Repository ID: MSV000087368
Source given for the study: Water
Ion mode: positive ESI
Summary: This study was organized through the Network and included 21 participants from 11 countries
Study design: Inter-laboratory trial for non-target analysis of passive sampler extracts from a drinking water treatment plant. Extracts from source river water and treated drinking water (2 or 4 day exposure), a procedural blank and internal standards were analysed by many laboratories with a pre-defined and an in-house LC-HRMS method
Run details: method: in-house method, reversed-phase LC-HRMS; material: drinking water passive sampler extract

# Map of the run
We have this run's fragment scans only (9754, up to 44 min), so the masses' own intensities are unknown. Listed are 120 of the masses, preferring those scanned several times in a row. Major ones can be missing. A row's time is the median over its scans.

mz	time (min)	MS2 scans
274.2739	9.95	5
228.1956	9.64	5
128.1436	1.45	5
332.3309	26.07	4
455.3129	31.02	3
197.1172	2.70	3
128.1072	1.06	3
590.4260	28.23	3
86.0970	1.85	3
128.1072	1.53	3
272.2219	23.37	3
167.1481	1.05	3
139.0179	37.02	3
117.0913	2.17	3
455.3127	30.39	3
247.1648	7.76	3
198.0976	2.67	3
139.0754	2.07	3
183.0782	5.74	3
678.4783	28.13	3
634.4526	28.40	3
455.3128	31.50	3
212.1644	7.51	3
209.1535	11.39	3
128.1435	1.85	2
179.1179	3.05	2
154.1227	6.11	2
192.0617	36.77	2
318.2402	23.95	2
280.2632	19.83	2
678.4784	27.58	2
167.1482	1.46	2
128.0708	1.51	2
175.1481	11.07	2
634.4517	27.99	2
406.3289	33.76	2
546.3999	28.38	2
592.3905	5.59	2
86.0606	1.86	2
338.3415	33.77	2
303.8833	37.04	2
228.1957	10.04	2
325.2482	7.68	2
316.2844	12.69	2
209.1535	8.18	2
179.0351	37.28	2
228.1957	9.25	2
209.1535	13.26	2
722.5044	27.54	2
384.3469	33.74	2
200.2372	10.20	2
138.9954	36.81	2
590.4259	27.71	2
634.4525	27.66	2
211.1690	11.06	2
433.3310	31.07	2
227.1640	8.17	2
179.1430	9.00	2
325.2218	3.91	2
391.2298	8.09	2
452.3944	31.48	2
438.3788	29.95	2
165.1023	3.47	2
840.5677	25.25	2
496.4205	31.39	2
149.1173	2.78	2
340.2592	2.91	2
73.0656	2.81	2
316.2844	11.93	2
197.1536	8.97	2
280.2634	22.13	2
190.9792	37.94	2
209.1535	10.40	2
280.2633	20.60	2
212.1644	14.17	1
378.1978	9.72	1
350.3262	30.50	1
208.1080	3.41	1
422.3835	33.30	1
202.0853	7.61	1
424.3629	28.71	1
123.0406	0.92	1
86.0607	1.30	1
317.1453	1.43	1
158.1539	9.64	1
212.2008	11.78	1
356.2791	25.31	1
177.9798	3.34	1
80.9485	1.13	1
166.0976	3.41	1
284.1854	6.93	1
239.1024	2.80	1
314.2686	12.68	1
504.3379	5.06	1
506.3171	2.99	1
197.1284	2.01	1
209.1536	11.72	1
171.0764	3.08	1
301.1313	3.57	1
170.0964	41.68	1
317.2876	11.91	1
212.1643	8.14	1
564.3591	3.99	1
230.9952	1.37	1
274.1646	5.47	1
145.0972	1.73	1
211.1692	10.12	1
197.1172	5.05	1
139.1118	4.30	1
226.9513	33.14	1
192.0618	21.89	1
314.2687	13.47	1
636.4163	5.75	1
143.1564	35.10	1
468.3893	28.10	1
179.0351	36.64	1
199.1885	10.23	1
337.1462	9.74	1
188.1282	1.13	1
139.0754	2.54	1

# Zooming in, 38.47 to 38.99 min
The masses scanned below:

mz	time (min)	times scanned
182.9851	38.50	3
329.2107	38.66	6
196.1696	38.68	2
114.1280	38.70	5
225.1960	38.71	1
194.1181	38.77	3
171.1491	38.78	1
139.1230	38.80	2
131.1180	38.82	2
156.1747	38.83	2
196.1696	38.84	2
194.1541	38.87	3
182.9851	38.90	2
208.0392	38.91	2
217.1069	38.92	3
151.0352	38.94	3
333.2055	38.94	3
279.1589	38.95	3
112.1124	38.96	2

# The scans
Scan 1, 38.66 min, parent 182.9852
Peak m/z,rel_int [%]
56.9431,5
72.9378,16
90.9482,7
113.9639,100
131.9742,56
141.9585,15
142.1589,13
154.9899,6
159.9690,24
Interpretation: Reads as inorganic or metal-containing ion.

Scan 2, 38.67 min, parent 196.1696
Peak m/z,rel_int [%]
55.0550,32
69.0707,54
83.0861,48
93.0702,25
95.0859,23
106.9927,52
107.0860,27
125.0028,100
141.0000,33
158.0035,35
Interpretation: Composition C12H22NO+; not identified further.

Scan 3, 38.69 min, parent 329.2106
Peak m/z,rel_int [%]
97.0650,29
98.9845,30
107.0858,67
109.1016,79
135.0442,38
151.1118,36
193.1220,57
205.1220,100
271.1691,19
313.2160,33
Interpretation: Ion C21H29O3+, likely [M+H]+ of C21H28O3; structure open.

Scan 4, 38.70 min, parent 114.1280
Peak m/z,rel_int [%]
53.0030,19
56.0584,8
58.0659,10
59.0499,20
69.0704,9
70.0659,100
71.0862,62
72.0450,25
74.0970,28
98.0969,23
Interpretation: Precursor loses C4H8 to 58.0659. Best ion formula, uncertain: C7H16N+.

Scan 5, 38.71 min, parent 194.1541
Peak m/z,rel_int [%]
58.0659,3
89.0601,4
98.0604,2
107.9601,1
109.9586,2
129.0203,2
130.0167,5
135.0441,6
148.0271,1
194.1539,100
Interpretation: Small ions: 98.0604 C5H8NO+.

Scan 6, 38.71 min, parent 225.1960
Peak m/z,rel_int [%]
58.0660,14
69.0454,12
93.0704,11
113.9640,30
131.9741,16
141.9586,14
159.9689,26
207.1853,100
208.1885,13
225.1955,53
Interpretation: Precursor loses H2O to 207.1853. Ion C13H25N2O+, likely [M+H]+ of C13H24N2O; structure open. A better scan would help confirm this.
Chance of each structure for C13H24N2O [M+H]+:
- 0.22 1-(1H-imidazol-2-yl)decan-1-ol, CCCCCCCCCC(O)c1ncc[nH]1
- 0.08 1-(1H-imidazol-2-yl)decan-2-ol, CCCCCCCCC(O)Cc1ncc[nH]1
- 0.70 something else

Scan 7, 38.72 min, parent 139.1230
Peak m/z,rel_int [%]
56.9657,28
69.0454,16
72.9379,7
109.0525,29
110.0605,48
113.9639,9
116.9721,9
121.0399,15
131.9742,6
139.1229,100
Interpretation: Best ion formula, uncertain: C8H15N2+. This spectrum alone may not be enough to confirm it.

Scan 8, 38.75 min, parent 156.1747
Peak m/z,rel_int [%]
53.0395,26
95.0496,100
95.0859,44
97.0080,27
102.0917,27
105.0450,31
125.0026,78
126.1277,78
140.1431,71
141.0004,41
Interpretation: Best ion formula, uncertain: C10H22N+. Much of the strong signal is not assigned to this ion.

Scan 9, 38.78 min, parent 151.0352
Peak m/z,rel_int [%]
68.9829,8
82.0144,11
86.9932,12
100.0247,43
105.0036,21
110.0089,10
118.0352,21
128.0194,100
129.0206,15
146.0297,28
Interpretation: Likely magnesium adduct ion: MgC5H7N2O2+.

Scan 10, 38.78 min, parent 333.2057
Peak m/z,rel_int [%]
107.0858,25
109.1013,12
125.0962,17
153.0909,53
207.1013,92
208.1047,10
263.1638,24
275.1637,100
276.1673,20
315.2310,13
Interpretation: [M+H]+ of C20H28O4; a weak lead is Cannabichromanon, CCCCCc1cc(O)c2c(c1)OC(C)(C)C(CCC(C)=O)C2=O or something close to it. Likely class: Benzopyrans.
Chance of each structure for C20H28O4 [M+H]+:
- 0.33 Cannabichromanon, CCCCCc1cc(O)c2c(c1)OC(C)(C)C(CCC(C)=O)C2=O
- 0.67 something else

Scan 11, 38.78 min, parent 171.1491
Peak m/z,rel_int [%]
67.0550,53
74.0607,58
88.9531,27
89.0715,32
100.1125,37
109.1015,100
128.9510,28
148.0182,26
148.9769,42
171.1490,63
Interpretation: Peaks explained: 109.1015 C8H13+, 74.0607 C3H8NO+. Ion C9H19N2O+, likely [M+H]+ of C9H18N2O; structure open.

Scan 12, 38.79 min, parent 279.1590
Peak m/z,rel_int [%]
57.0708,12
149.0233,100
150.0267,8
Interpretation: Ion C16H23O4+, likely [M+H]+ of C16H22O4; structure open. Likely class: Benzene and substituted derivatives.

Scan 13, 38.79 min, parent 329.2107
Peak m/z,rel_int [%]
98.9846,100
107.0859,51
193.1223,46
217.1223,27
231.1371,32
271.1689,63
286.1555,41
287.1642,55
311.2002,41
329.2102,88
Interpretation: Precursor loses H2O to 311.2002, C3H6 to 287.1642. Fragment formulas: 287.1642 C18H23O3+, 271.1689 C18H23O2+. Ion C21H29O3+, likely [M+H]+ of C21H28O3; structure open.
Chance of each structure for C21H28O3 [M+H]+:
- 0.08 CCCCCc1cc(O)c2c(c1)OC(C)(C)C1=C2C(=O)C(C)CC1
- 0.08 CCCCCc1cc(O)c2c(c1)OC(C)(C)C1=C2CC(C)CC1=O
- 0.84 something else

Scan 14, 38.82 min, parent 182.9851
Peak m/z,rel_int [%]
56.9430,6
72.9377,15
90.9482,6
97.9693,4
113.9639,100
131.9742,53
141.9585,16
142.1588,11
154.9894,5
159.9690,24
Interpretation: Reads as inorganic or metal-containing ion.

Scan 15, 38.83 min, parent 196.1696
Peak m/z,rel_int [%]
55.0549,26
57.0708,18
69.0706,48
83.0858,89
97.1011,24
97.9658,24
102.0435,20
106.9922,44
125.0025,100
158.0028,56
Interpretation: Fragments: 97.1011 C7H13+, 83.0858 C6H11+, 69.0706 C5H9+, 55.0549 C4H7+. Composition C12H22NO+; not identified further. Much of the strong signal is not assigned to this ion.

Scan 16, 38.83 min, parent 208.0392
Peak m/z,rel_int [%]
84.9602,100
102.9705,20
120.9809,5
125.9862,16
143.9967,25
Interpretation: Likely calcium adduct ion: CaC7H10N3O2+.

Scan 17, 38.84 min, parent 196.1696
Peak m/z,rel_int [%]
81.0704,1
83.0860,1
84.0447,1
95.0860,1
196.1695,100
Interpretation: Peaks explained: 95.0860 C7H11+, 84.0447 C4H6NO+, 83.0860 C6H11+, 81.0704 C6H9+. Ion C12H22NO+, likely [M+H]+ of C12H21NO; structure open.
Chance of each structure for C12H21NO [M+H]+:
- 0.09 3-methyl-3-pent-4-enylazepan-2-one, C=CCCCC1(C)CCCCNC1=O
- 0.04 N-(1,2,3,4,4a,5,6,7,8,8a-decahydronaphthalen-2-yl)acetamide, CC(=O)NC1CCC2CCCCC2C1
- 0.87 something else

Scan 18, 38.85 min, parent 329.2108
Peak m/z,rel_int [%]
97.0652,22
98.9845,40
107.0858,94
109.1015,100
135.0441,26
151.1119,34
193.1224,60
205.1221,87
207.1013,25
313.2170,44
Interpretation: Peaks explained: 109.1015 C8H13+, 107.0858 C8H11+. Ion C21H29O3+, likely [M+H]+ of C21H28O3; structure open.

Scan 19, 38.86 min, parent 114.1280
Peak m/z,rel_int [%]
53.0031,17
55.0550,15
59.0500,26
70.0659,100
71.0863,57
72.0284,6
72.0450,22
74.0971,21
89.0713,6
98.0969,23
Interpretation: Precursor loses C3H9N to 55.0550. Peaks explained: 98.0969 C6H12N+, 74.0971 C4H12N+, 71.0863 C5H11+, 70.0659 C4H8N+, 55.0550 C4H7+. Best ion formula, uncertain: C7H16N+.

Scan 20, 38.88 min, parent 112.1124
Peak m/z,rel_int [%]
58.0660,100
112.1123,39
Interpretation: Best ion formula, uncertain: C7H14N+. This spectrum alone may not be enough to confirm it.
Chance of each structure for C7H14N [M]+:
- 0.22 1,1-dimethyl-3,6-dihydro-2H-pyridin-1-ium, C[N+]1(C)CC=CCC1
- 0.78 something else

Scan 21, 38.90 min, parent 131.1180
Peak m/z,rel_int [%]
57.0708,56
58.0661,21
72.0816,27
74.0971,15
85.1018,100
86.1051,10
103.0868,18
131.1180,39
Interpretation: Precursor loses C2H4 to 103.0868. Best ion formula, uncertain: C6H15N2O+. This spectrum alone may not be enough to confirm it.
Chance of each structure for C6H14N2O [M+H]+:
- 0.22 N-butyl-N-ethylnitrous amide, CCCCN(CC)N=O
- 0.78 something else

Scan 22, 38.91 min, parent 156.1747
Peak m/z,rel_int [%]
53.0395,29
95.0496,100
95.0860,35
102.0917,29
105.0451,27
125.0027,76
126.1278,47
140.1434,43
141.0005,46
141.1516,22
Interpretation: Best ion formula, uncertain: C10H22N+. Much of the strong signal is not assigned to this ion.

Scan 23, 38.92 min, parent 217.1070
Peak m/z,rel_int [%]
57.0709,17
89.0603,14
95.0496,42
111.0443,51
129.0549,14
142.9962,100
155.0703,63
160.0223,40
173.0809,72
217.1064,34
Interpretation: Best ion formula, uncertain: C10H17O5+.

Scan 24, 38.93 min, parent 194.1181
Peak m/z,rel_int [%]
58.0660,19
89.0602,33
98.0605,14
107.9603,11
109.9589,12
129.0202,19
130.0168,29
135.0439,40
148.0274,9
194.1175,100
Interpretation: Precursor loses C3H9N to 135.0439. Best ion formula, uncertain: C11H16NO2+. A better scan would help confirm this.

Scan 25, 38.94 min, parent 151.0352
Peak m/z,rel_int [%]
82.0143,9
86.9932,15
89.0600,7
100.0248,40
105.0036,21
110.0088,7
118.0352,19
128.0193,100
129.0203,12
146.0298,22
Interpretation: Likely magnesium adduct ion: MgC5H7N2O2+.

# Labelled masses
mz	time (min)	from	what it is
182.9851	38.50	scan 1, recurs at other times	probably an inorganic or metal-containing ion (perhaps background, or a peak's tail)
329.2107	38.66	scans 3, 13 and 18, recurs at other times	probably C21H28O3 [M+H]+ (perhaps background, or a peak's tail)
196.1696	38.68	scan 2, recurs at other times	C12H22NO+ (perhaps background, or a peak's tail)
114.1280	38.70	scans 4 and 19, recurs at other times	tentatively C7H16N+ (perhaps background, or a peak's tail)
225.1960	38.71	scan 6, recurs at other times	probably C13H24N2O [M+H]+ (perhaps background, or a peak's tail)
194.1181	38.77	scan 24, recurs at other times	tentatively C11H16NO2+ (perhaps background, or a peak's tail)
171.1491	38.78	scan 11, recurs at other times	probably C9H18N2O [M+H]+ (perhaps background, or a peak's tail)
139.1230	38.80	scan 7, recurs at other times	tentatively C8H15N2+ (perhaps background, or a peak's tail)
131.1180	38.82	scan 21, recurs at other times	tentatively C6H15N2O+ (perhaps background, or a peak's tail)
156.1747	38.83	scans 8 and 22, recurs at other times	tentatively C10H22N+ (the spectrum may be mixed) (perhaps background, or a peak's tail)
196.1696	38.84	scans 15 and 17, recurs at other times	probably C12H21NO [M+H]+ (perhaps background, or a peak's tail)
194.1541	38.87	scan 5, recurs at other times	unlabelled (perhaps background, or a peak's tail)
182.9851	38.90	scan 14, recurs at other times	probably an inorganic or metal-containing ion (perhaps background, or a peak's tail)
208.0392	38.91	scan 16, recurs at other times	probably a calcium adduct ion (perhaps background, or a peak's tail)
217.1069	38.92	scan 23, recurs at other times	tentatively C10H17O5+ (perhaps background, or a peak's tail)
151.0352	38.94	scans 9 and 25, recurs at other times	probably a magnesium adduct ion (perhaps background, or a peak's tail)
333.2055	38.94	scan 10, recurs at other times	tentatively Cannabichromanon or an isomer, C20H28O4 [M+H]+ (perhaps background, or a peak's tail)
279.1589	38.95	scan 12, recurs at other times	probably C16H22O4 [M+H]+ (perhaps background, or a peak's tail)
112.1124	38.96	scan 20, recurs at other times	tentatively C7H14N+ (perhaps background, or a peak's tail)